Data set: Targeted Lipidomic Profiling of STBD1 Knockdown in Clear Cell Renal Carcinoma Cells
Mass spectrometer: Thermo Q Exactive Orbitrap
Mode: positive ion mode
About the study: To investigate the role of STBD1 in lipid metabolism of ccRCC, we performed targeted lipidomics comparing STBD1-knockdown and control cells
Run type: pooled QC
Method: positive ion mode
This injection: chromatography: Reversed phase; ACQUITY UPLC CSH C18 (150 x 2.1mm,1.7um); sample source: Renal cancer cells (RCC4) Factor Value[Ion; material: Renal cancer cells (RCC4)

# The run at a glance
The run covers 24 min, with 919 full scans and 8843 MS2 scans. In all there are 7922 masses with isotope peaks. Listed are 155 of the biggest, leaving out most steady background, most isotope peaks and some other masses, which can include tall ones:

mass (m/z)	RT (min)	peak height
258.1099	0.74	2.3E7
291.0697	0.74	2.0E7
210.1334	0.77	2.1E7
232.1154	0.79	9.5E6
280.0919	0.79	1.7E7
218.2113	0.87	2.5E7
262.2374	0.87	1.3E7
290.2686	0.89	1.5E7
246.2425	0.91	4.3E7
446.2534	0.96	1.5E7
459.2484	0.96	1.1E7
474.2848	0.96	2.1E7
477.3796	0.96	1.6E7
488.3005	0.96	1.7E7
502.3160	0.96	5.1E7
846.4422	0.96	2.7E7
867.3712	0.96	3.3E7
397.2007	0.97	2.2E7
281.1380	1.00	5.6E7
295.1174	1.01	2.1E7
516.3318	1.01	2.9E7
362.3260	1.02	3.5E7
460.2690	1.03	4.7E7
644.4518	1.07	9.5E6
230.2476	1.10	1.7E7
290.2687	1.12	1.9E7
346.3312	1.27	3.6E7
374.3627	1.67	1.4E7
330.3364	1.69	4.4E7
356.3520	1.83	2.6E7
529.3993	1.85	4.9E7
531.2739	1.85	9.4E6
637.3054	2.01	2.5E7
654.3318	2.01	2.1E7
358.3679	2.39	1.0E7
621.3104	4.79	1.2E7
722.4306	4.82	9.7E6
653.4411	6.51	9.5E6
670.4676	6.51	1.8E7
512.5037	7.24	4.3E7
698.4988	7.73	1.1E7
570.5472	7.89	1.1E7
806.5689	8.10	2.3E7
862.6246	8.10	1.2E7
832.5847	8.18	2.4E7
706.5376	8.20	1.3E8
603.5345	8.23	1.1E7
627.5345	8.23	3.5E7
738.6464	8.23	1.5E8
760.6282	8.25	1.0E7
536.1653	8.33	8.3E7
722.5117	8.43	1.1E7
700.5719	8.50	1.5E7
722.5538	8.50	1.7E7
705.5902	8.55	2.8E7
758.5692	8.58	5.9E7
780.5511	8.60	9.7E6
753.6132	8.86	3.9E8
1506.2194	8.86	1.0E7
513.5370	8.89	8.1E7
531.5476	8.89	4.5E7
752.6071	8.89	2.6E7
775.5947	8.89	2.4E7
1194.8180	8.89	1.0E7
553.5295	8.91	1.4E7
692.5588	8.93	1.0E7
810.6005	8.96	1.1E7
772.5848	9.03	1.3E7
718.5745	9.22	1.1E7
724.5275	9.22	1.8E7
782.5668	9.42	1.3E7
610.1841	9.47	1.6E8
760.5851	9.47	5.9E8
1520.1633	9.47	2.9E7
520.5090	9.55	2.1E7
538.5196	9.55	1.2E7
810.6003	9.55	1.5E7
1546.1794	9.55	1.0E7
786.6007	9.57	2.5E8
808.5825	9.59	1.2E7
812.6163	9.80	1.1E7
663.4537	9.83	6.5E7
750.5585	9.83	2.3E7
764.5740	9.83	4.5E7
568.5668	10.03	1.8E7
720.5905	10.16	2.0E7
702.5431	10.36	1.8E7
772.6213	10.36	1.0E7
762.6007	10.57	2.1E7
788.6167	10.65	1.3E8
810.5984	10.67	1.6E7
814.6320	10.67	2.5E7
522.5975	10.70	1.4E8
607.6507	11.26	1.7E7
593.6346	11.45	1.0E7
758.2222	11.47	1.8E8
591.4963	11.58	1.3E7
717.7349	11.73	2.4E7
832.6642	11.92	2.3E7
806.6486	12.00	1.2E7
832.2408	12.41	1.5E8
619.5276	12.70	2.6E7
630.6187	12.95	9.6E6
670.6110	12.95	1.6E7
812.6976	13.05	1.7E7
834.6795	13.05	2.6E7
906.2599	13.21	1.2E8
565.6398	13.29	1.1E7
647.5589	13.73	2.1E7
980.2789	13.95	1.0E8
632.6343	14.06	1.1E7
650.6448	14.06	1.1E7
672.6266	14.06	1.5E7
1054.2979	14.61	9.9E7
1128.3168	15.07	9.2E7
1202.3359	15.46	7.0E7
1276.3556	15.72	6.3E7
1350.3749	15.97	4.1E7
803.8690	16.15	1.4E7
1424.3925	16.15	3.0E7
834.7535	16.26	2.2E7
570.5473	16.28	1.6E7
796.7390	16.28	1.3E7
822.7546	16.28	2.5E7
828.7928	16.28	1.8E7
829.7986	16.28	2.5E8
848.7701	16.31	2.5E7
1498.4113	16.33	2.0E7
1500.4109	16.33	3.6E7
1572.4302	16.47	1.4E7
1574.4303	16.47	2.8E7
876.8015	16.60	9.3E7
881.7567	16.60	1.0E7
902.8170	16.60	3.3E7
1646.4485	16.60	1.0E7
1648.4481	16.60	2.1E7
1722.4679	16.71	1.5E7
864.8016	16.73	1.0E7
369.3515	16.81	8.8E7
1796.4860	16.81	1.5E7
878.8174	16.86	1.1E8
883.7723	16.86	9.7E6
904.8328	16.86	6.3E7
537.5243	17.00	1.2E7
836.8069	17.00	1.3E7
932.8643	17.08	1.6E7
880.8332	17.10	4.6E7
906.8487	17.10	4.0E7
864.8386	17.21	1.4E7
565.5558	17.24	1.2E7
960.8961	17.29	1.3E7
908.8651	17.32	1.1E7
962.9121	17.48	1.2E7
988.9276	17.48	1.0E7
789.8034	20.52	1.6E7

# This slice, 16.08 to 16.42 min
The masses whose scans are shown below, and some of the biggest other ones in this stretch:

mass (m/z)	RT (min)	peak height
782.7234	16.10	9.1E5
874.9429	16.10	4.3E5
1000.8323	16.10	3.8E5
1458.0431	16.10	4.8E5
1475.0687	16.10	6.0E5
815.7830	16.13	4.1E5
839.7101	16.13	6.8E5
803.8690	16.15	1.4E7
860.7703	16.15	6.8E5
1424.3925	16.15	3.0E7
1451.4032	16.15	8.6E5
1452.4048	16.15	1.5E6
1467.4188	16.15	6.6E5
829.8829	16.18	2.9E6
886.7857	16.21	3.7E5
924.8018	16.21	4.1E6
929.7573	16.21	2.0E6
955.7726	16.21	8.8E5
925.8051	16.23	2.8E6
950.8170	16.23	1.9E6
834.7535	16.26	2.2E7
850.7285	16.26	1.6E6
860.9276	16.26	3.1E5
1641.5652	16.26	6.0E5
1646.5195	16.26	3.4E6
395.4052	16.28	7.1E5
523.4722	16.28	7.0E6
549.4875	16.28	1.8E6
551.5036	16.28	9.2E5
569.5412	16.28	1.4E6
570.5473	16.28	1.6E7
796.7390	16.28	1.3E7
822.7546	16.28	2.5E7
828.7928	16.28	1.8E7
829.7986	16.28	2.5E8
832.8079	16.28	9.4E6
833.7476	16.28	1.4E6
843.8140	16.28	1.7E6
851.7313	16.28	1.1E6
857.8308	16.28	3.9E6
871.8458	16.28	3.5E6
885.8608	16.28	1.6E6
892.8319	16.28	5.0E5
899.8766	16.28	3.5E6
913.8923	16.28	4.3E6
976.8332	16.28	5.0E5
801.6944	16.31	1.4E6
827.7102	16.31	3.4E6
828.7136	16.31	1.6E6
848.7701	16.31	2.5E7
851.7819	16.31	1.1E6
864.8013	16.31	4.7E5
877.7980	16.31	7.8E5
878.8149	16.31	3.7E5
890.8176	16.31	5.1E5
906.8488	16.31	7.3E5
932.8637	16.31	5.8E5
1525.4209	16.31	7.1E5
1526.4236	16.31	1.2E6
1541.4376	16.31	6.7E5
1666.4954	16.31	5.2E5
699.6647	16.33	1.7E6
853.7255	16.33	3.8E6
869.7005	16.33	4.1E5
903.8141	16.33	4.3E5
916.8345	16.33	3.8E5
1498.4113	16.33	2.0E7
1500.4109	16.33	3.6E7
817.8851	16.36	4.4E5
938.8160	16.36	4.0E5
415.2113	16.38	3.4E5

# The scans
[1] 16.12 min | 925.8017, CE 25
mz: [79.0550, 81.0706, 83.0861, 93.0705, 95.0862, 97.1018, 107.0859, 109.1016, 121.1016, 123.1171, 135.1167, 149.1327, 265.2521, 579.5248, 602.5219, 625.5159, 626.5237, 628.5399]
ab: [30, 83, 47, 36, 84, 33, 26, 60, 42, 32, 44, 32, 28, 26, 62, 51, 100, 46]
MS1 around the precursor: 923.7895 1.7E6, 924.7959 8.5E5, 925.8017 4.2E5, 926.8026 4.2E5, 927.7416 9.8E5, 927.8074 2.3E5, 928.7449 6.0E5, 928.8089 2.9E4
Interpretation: Ion formula C59H106NO6+; adduct and structure open. Estimated probability 0.93. Class: Glycerolipids. What was isolated is the M+1 isotope of that ion.

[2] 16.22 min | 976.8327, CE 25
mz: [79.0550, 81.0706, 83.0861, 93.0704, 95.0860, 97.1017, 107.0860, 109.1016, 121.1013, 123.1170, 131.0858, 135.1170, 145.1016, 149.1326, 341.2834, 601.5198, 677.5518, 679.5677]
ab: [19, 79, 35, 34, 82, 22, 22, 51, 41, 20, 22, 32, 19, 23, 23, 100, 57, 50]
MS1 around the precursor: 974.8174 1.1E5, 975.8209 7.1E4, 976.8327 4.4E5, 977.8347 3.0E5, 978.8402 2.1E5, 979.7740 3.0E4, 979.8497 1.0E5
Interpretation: triacylglycerol; TG 60:8; C63H106O6; [M+NH4]+. Sum composition; the individual chains are not resolved.
Annotated peaks: 79.0550 = C6H7+; 81.0706 = C6H9+; 83.0861 = C6H11+; 93.0704 = C7H9+; 95.0860 = C7H11+; 97.1017 = C7H13+; 107.0860 = C8H11+; 109.1016 = C8H13+; 121.1013 = C9H13+; 123.1170 = C9H15+; 131.0858 = C10H11+; 135.1170 = C10H15+; 145.1016 = C11H13+; 149.1326 = C11H17+; 601.5198 = C39H69O4+; 677.5518 = C45H73O4+; 679.5677 = C45H75O4+

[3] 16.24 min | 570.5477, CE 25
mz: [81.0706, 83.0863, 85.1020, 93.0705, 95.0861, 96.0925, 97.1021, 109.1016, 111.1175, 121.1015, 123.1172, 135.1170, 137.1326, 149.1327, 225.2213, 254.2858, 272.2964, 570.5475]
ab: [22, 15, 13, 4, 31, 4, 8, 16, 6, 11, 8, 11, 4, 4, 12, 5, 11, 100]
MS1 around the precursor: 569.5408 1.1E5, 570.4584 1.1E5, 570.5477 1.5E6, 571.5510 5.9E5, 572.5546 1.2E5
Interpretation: Low-mass fragments fit 149.1327 C11H17+, 137.1326 C10H17+, 135.1170 C10H15+, 123.1172 C9H15+, 121.1015 C9H13+, 111.1175 C8H15+, 109.1016 C8H13+, 97.1021 C7H13+, 95.0861 C7H11+, 93.0705 C7H9+, 85.1020 C6H13+, 83.0863 C6H11+, 81.0706 C6H9+. No formula scored well. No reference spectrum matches.

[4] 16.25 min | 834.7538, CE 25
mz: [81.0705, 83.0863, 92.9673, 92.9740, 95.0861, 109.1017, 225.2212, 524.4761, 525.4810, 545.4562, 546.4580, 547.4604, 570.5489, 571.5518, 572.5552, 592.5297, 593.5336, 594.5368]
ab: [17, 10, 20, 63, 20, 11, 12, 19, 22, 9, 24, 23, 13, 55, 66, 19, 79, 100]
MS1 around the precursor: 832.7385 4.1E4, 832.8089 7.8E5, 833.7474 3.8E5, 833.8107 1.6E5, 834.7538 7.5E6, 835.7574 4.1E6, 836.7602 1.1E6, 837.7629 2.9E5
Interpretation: Tentative composition C52H100NO6+.

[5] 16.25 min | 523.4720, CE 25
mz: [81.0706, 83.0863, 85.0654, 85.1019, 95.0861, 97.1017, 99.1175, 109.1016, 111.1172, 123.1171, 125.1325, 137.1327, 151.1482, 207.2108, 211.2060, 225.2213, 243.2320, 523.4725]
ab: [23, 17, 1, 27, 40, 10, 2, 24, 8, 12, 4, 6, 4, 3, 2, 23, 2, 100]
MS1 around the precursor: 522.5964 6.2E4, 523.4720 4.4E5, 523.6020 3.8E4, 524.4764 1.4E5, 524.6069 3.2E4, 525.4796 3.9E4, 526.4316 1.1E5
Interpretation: Tentative composition C33H63O4+. Estimated probability 0.66.
Annotated peaks: 81.0706 = C6H9+; 83.0863 = C6H11+; 85.1019 = C6H13+; 95.0861 = C7H11+; 97.1017 = C7H13+; 99.1175 = C7H15+; 109.1016 = C8H13+; 111.1172 = C8H15+; 123.1171 = C9H15+; 125.1325 = C9H17+; 137.1327 = C10H17+; 151.1482 = C11H19+; 207.2108 = C15H27+; 225.2213 = C15H29O+; 523.4725 = C33H63O4+ (precursor)

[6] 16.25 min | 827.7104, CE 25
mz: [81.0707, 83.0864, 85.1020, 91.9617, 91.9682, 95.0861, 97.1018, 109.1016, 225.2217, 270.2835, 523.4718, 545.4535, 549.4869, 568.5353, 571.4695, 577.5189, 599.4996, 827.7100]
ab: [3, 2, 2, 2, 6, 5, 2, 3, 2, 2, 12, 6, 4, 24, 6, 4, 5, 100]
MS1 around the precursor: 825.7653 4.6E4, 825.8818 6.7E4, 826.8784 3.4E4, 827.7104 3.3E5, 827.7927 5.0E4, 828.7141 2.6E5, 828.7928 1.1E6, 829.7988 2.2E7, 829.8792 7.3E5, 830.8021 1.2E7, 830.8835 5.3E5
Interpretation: Ion formula C51H96NaO6+; adduct and structure open.

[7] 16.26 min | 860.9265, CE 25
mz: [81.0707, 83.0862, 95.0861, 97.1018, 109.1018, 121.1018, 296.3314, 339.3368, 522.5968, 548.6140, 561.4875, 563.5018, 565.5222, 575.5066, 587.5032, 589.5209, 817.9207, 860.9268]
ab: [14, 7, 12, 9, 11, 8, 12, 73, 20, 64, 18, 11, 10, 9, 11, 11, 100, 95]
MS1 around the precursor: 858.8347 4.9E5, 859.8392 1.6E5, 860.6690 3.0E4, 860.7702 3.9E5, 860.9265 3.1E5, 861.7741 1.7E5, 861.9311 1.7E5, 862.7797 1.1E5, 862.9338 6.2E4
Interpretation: Low-mass fragments fit 121.1018 C9H13+, 109.1018 C8H13+, 97.1018 C7H13+, 95.0861 C7H11+, 83.0862 C6H11+, 81.0707 C6H9+. No formula scored well. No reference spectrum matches. The spectrum may be mixed.

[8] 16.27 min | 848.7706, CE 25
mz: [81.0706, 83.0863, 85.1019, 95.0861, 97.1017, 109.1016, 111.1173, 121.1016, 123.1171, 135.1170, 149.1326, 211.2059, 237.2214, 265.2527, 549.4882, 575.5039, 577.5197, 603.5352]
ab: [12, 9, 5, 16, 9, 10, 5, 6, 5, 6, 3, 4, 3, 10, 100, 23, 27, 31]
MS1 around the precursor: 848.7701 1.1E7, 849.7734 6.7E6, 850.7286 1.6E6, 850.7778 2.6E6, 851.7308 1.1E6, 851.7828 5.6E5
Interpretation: Level 3: TG 50:2 | C53H98O6 | [M+NH4]+.
Annotated peaks: 81.0706 = C6H9+; 83.0863 = C6H11+; 85.1019 = C6H13+; 95.0861 = C7H11+; 97.1017 = C7H13+; 109.1016 = C8H13+; 111.1173 = C8H15+; 121.1016 = C9H13+; 123.1171 = C9H15+; 135.1170 = C10H15+; 211.2059 = C14H27O+; 577.5197 = C37H69O4+

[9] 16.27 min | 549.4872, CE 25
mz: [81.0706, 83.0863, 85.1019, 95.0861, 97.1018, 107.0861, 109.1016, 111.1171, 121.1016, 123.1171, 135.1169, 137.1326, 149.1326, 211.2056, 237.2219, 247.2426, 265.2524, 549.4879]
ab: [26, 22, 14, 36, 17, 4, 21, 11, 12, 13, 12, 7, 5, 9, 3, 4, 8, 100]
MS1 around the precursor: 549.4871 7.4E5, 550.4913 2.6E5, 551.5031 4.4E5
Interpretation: Appears at about the same time as scan 6, which has this ion among its fragments, so it may be a piece formed before the scan. Going by this scan only: C35H65O4+; most likely C35H66O5 as [M+H-H2O]+. No structure assigned. Estimated probability 0.92. Class: Glycerolipids.
Annotated peaks: 81.0706 = C6H9+; 83.0863 = C6H11+; 85.1019 = C6H13+; 95.0861 = C7H11+; 97.1018 = C7H13+; 107.0861 = C8H11+; 109.1016 = C8H13+; 111.1171 = C8H15+; 121.1016 = C9H13+; 123.1171 = C9H15+; 135.1169 = C10H15+; 137.1326 = C10H17+; 149.1326 = C11H17+; 211.2056 = C14H27O+; 237.2219 = C16H29O+; 247.2426 = C18H31+; 549.4879 = C35H65O4+ (precursor)

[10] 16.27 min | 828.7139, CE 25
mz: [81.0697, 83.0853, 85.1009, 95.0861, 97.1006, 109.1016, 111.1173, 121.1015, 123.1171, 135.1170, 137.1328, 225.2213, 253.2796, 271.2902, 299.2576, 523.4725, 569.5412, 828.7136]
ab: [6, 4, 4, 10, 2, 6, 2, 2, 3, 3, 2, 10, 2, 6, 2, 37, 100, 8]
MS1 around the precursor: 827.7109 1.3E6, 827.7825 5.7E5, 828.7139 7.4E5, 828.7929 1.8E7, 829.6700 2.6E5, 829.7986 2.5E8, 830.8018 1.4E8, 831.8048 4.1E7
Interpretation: Tentative composition C51H96NaO6+. What was isolated is the M+1 isotope of that ion. The spectrum may be mixed.

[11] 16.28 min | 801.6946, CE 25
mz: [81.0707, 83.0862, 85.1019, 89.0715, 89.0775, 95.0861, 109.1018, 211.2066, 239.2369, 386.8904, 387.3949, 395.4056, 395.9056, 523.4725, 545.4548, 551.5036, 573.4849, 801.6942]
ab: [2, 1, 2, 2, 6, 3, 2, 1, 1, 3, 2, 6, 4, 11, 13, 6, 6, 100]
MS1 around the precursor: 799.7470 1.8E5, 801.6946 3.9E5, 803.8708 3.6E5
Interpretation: C49H94NaO6+; most likely C49H94O6 as [M+Na]+. No structure assigned. Estimated probability 0.92. Class: Glycerolipids.
Annotated peaks: 81.0707 = C6H9+; 83.0862 = C6H11+; 85.1019 = C6H13+; 95.0861 = C7H11+; 109.1018 = C8H13+; 211.2066 = C14H27O+; 523.4725 = C31H64NaO4+; 545.4548 = C33H62NaO4+; 551.5036 = C33H68NaO4+; 801.6942 = C49H94NaO6+ (precursor)

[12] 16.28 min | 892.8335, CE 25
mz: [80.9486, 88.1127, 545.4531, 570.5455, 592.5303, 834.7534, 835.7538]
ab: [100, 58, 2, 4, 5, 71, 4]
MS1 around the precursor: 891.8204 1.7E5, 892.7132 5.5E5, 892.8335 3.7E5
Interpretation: Tentative composition C56H110NO6+. The spectrum may be mixed.

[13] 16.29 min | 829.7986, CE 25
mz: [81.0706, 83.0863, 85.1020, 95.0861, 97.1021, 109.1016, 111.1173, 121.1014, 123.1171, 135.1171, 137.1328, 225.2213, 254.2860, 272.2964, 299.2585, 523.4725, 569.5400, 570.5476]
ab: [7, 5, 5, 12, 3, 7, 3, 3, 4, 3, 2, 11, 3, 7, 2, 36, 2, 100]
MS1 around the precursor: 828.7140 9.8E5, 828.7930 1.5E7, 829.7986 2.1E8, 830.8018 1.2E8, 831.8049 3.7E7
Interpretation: Low-mass fragments fit 109.1016 C8H13+, 95.0861 C7H11+, 85.1020 C6H13+, 83.0863 C6H11+, 81.0706 C6H9+. No formula scored well. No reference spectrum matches.

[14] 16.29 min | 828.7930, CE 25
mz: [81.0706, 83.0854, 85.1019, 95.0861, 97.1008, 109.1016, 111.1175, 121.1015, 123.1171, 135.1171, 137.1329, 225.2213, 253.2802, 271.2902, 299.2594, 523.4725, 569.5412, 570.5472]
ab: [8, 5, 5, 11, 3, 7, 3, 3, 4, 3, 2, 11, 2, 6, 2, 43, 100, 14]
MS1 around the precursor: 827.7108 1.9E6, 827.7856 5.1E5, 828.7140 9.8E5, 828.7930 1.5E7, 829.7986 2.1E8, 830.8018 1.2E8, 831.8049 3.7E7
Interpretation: Low-mass fragments fit 109.1016 C8H13+, 95.0861 C7H11+, 81.0706 C6H9+. No formula scored well. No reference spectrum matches.

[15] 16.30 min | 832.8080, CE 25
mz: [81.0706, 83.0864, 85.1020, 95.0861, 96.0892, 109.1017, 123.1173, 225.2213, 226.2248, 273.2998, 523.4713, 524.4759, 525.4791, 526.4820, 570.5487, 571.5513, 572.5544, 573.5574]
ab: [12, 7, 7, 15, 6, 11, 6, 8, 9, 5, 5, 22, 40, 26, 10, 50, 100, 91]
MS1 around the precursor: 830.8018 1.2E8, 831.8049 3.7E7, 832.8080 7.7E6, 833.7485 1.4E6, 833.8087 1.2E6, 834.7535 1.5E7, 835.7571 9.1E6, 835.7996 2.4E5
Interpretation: Low-mass fragments fit 123.1173 C9H15+, 109.1017 C8H13+, 95.0861 C7H11+, 85.1020 C6H13+, 83.0864 C6H11+, 81.0706 C6H9+. No formula scored well. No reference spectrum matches.

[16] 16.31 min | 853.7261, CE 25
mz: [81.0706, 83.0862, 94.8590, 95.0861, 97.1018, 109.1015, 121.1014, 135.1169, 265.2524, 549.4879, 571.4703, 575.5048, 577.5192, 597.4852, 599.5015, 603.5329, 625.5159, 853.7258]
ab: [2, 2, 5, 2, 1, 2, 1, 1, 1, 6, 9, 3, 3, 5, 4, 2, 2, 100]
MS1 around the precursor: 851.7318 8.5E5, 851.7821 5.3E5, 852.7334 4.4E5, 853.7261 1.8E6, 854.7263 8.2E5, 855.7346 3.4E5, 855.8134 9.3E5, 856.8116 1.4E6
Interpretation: Comes out with scan 8, and the two masses fit one molecule, C53H98O6, as [M+NH4]+ there and [M+Na]+ here. So this ion is probably C53H98NaO6+.
Annotated peaks: 81.0706 = C6H9+; 83.0862 = C6H11+; 95.0861 = C7H11+; 97.1018 = C7H13+; 109.1015 = C8H13+; 121.1014 = C9H13+; 135.1169 = C10H15+; 549.4879 = C33H66NaO4+; 571.4703 = C35H64NaO4+; 577.5192 = C35H70NaO4+; 603.5329 = C37H72NaO4+; 853.7258 = C53H98NaO6+ (precursor)

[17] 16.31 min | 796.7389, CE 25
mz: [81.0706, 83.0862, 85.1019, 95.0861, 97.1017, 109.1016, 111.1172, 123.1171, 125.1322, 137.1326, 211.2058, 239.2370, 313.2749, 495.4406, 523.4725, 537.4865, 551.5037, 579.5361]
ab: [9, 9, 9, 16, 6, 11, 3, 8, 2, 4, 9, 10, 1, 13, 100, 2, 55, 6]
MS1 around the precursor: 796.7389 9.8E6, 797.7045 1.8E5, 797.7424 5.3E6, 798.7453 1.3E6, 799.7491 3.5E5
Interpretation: Comes out with scan 11, and the two masses fit one molecule, C49H94O6, as [M+Na]+ there and [M+NH4]+ here. Level 3: TG 46:0 | C49H94O6 | [M+NH4]+.
Annotated peaks: 81.0706 = C6H9+; 83.0862 = C6H11+; 85.1019 = C6H13+; 95.0861 = C7H11+; 97.1017 = C7H13+; 109.1016 = C8H13+; 123.1171 = C9H15+; 211.2058 = C14H27O+; 579.5361 = C37H71O4+

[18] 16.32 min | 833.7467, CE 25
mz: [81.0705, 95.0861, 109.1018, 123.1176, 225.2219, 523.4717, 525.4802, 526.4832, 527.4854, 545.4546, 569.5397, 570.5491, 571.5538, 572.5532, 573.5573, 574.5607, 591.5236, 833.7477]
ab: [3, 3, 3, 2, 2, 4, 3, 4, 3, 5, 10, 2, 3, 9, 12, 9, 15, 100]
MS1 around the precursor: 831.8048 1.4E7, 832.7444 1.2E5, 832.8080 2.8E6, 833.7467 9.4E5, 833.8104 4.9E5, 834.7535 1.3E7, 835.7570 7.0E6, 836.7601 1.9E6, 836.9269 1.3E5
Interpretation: Low-mass fragments fit 123.1176 C9H15+, 109.1018 C8H13+, 95.0861 C7H11+, 81.0705 C6H9+. No formula scored well. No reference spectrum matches.

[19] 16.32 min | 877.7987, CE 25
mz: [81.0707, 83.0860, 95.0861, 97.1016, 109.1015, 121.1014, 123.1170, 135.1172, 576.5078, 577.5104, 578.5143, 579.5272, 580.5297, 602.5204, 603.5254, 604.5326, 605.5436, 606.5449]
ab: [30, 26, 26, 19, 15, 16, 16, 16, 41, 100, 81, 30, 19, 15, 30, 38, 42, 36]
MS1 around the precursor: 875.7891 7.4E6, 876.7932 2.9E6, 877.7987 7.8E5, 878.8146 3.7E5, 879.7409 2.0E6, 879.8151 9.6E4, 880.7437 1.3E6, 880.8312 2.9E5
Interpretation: Low-mass fragments fit 135.1172 C10H15+, 123.1170 C9H15+, 121.1014 C9H13+, 109.1015 C8H13+, 97.1016 C7H13+, 95.0861 C7H11+, 83.0860 C6H11+, 81.0707 C6H9+. No formula scored well. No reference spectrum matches.

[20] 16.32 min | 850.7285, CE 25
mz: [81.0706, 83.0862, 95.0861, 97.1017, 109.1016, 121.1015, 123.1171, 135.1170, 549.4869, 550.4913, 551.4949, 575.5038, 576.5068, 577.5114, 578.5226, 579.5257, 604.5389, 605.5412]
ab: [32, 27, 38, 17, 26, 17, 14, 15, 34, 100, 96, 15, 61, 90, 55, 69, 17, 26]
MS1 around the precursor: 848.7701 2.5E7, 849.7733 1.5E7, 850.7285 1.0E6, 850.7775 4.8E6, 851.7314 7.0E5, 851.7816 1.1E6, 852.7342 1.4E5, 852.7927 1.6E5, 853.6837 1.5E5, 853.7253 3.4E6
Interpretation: Low-mass fragments fit 135.1170 C10H15+, 123.1171 C9H15+, 121.1015 C9H13+, 109.1016 C8H13+, 97.1017 C7H13+, 95.0861 C7H11+, 83.0862 C6H11+, 81.0706 C6H9+. No formula scored well. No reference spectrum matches. The spectrum may be mixed.

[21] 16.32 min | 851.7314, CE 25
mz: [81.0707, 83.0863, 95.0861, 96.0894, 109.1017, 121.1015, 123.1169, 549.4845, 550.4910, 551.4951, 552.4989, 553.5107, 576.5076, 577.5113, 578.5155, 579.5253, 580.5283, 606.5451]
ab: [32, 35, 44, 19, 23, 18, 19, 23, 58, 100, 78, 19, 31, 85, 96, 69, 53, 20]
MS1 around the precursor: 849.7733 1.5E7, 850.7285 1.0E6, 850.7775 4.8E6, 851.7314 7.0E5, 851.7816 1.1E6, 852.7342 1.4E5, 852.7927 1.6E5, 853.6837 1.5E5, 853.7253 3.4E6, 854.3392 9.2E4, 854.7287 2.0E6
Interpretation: Low-mass fragments fit 123.1169 C9H15+, 121.1015 C9H13+, 109.1017 C8H13+, 95.0861 C7H11+, 83.0863 C6H11+, 81.0707 C6H9+. No formula scored well. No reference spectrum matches. The spectrum may be mixed.

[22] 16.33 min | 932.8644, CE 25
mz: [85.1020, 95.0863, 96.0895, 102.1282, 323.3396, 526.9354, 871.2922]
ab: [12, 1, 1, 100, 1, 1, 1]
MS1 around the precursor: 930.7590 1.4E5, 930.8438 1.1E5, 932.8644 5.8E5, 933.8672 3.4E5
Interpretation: Tentative composition C59H114NO6+. Estimated probability 0.80.
Annotated peaks: 85.1020 = C6H13+

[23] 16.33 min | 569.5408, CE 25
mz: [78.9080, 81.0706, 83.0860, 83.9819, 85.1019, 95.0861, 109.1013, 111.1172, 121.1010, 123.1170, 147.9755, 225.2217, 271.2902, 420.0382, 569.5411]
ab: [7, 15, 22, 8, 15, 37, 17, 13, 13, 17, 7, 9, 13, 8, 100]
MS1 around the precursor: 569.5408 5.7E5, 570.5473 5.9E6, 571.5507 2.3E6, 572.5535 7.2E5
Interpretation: Low-mass fragments fit 123.1170 C9H15+, 111.1172 C8H15+, 109.1013 C8H13+, 95.0861 C7H11+, 85.1019 C6H13+, 83.0860 C6H11+, 81.0706 C6H9+. No formula scored well. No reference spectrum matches.

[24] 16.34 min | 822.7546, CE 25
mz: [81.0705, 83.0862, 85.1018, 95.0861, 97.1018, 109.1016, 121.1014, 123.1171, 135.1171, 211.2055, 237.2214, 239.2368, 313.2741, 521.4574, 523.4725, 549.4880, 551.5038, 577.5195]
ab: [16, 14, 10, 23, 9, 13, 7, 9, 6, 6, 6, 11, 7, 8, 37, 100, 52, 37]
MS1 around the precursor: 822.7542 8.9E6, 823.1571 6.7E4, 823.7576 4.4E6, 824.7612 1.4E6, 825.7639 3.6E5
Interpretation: triacylglycerol; TG 48:1; C51H96O6; [M+NH4]+.
Annotated peaks: 81.0705 = C6H9+; 83.0862 = C6H11+; 85.1018 = C6H13+; 95.0861 = C7H11+; 97.1018 = C7H13+; 109.1016 = C8H13+; 121.1014 = C9H13+; 123.1171 = C9H15+; 135.1171 = C10H15+; 237.2214 = C16H29O+; 313.2741 = C19H37O3+; 521.4574 = C33H61O4+

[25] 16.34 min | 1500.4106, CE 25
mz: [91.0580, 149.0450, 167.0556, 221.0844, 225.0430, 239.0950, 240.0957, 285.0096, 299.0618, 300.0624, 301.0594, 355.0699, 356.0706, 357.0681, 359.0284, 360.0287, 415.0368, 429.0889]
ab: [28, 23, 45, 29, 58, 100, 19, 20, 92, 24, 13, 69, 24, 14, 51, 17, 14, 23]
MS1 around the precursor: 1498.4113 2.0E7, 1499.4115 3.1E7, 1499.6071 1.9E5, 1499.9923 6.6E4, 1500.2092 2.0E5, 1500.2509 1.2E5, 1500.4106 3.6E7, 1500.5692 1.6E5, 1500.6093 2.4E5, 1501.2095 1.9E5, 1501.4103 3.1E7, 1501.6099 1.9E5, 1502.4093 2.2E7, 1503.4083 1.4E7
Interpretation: Reads as siloxane background ion. Estimated probability 0.95.

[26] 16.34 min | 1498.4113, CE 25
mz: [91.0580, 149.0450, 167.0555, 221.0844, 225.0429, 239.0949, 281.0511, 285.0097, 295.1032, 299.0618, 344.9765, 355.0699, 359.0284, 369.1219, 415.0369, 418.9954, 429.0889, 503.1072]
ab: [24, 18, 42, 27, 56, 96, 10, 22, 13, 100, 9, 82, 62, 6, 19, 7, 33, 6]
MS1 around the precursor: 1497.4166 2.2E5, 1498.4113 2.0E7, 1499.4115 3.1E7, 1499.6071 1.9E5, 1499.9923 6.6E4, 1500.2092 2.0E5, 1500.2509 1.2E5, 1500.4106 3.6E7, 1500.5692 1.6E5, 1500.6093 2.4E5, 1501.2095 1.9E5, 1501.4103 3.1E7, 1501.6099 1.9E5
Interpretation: Reads as siloxane background ion. Estimated probability 0.95.

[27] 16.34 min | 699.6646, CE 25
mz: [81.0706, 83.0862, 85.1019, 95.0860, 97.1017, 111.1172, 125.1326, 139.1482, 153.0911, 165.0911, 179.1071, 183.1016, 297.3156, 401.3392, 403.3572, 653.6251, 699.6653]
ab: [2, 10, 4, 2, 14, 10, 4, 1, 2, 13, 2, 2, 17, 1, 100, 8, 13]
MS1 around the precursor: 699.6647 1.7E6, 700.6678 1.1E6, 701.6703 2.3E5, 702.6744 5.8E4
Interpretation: Low-mass fragments fit 111.1172 C8H15+, 97.1017 C7H13+, 83.0862 C6H11+. No formula scored well. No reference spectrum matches.

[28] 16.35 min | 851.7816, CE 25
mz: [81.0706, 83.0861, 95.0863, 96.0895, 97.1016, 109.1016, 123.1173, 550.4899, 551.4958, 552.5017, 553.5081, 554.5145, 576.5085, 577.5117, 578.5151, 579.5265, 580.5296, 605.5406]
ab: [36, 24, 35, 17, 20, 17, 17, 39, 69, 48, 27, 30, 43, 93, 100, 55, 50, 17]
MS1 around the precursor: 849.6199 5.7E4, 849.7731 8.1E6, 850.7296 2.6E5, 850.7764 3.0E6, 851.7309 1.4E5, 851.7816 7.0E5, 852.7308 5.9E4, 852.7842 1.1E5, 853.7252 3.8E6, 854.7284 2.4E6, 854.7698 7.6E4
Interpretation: Ion formula C52H103N2O6+; adduct and structure open. This ion alone may not settle the call. Estimated probability 0.97.
Annotated peaks: 81.0706 = C6H9+; 83.0861 = C6H11+; 95.0863 = C7H11+; 97.1016 = C7H13+; 109.1016 = C8H13+; 123.1173 = C9H15+; 552.5017 = C34H66NO4+; 578.5151 = C36H68NO4+; 605.5406 = C38H71NO4+•

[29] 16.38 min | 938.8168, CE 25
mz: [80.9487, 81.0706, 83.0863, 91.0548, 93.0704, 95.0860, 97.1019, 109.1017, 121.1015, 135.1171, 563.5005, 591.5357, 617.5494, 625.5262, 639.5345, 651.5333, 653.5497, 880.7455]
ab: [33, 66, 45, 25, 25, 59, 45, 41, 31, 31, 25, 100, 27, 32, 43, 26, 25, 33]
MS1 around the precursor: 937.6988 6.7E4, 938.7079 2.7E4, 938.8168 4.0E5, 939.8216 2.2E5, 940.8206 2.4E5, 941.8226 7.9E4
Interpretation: Ion formula C60H108NO6+; adduct and structure open. Estimated probability 1.00. Class: Glycerolipids.
Annotated peaks: 81.0706 = C6H9+; 83.0863 = C6H11+; 91.0548 = C7H7+; 93.0704 = C7H9+; 95.0860 = C7H11+; 97.1019 = C7H13+; 109.1017 = C8H13+; 121.1015 = C9H13+; 135.1171 = C10H15+; 591.5357 = C38H71O4+; 880.7455 = C56H98NO6+ loss of C4H10

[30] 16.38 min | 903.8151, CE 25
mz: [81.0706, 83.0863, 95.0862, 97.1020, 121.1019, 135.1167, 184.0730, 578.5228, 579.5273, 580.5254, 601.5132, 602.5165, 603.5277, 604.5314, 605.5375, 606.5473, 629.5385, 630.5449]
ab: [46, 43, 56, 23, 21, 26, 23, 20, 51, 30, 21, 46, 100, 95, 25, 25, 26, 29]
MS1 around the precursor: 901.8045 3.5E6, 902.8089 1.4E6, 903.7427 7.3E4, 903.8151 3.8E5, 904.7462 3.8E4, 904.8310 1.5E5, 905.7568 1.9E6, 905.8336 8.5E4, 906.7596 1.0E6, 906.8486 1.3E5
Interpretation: Tentative composition C56H107N2O6+. This ion alone may not settle the call. Estimated probability 0.79.
Annotated peaks: 81.0706 = C6H9+; 83.0863 = C6H11+; 95.0862 = C7H11+; 97.1020 = C7H13+; 121.1019 = C9H13+; 135.1167 = C10H15+; 602.5165 = C38H68NO4+; 604.5314 = C38H70NO4+; 606.5473 = C38H72NO4+; 629.5385 = C40H71NO4+•

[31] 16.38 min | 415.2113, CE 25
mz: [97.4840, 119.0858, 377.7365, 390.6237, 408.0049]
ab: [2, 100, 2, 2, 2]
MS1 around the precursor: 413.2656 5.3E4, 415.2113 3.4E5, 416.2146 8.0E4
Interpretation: Tentative composition C24H31O6+. Estimated probability 0.77.
Annotated peaks: 119.0858 = C9H11+

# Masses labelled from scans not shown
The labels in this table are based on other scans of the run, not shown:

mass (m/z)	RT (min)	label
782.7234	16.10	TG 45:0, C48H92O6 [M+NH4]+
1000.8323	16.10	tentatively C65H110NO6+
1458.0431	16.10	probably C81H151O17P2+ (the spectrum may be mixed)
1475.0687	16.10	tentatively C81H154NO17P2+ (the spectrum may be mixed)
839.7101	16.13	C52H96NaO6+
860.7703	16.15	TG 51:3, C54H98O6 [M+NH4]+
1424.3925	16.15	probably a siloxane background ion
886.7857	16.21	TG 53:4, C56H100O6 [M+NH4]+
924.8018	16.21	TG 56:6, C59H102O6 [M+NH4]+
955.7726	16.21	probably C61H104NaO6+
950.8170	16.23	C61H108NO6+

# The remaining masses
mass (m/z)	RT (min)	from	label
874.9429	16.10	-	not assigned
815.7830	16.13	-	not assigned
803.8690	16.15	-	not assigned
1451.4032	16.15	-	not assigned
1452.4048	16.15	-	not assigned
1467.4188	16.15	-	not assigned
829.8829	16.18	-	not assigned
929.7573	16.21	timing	probably [M+Na]+ of the molecule that gives 924.8018 (TG 56:6)
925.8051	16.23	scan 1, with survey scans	probably an isotope peak of 924.8018
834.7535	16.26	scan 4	tentatively C52H100NO6+
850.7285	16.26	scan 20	not assigned
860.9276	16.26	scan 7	not assigned
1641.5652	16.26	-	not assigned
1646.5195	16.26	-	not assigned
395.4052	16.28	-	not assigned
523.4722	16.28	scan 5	tentatively C33H63O4+
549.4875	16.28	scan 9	probably C35H66O5 [M+H-H2O]+
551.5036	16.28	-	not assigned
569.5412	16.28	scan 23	not assigned
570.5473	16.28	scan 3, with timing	probably an in-source fragment of the molecule that gives 834.7535 (tentatively C52H100NO6+)
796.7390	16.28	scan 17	TG 46:0, C49H94O6 [M+NH4]+
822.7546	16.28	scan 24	TG 48:1, C51H96O6 [M+NH4]+
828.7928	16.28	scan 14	not assigned
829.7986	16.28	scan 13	not assigned
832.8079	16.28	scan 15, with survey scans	probably an isotope peak of 829.7986
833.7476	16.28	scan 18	not assigned
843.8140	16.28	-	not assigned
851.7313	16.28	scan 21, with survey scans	probably an isotope peak of 850.7285
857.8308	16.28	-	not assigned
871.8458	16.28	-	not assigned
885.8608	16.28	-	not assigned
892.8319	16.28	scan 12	tentatively C56H110NO6+ (the spectrum may be mixed)
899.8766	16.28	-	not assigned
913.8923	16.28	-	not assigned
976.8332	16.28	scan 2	TG 60:8, C63H106O6 [M+NH4]+
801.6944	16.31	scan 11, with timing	probably [M+Na]+ of the molecule that gives 796.7390 (TG 46:0)
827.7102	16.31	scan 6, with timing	probably [M+Na]+ of the molecule that gives 822.7546 (TG 48:1)
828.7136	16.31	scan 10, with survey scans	probably an isotope peak of 827.7102
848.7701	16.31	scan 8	TG 50:2, C53H98O6 [M+NH4]+
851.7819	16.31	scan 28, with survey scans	probably an isotope peak of 848.7701, and not the ion that its scan alone suggests
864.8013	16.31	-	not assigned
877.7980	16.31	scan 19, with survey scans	probably an isotope peak of 874.7858
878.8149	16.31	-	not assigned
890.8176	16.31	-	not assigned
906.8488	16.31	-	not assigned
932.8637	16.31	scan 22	tentatively C59H114NO6+
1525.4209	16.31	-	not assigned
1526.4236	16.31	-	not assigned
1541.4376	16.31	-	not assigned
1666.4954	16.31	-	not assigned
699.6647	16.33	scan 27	not assigned
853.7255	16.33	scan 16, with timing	probably [M+Na]+ of the molecule that gives 848.7701 (TG 50:2)
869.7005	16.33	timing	probably [M+K]+ of the molecule that gives 848.7701 (TG 50:2)
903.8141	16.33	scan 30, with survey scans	probably an isotope peak of 900.8015, and not the ion that its scan alone suggests
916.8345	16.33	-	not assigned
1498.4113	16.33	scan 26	probably a siloxane background ion
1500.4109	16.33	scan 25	probably a siloxane background ion
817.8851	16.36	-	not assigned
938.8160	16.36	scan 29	C60H108NO6+
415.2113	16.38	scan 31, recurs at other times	tentatively C24H31O6+ (perhaps background, or a peak's tail)

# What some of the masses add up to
- At 16.21 min, 2 masses probably come from one molecule, TG 56:6 (C59H102O6): 924.8018 [M+NH4]+ and 929.7573 [M+Na]+.
- At 16.28 min, 2 masses probably come from one molecule, TG 48:1 (C51H96O6): 822.7546 [M+NH4]+ and 827.7102 [M+Na]+.
- At 16.28 min, 2 masses probably come from one molecule, TG 46:0 (C49H94O6): 796.7390 [M+NH4]+ and 801.6944 [M+Na]+.
- At 16.31 min, 3 masses probably come from one molecule, TG 50:2 (C53H98O6): 848.7701 [M+NH4]+, 853.7255 [M+Na]+ and 869.7005 [M+K]+.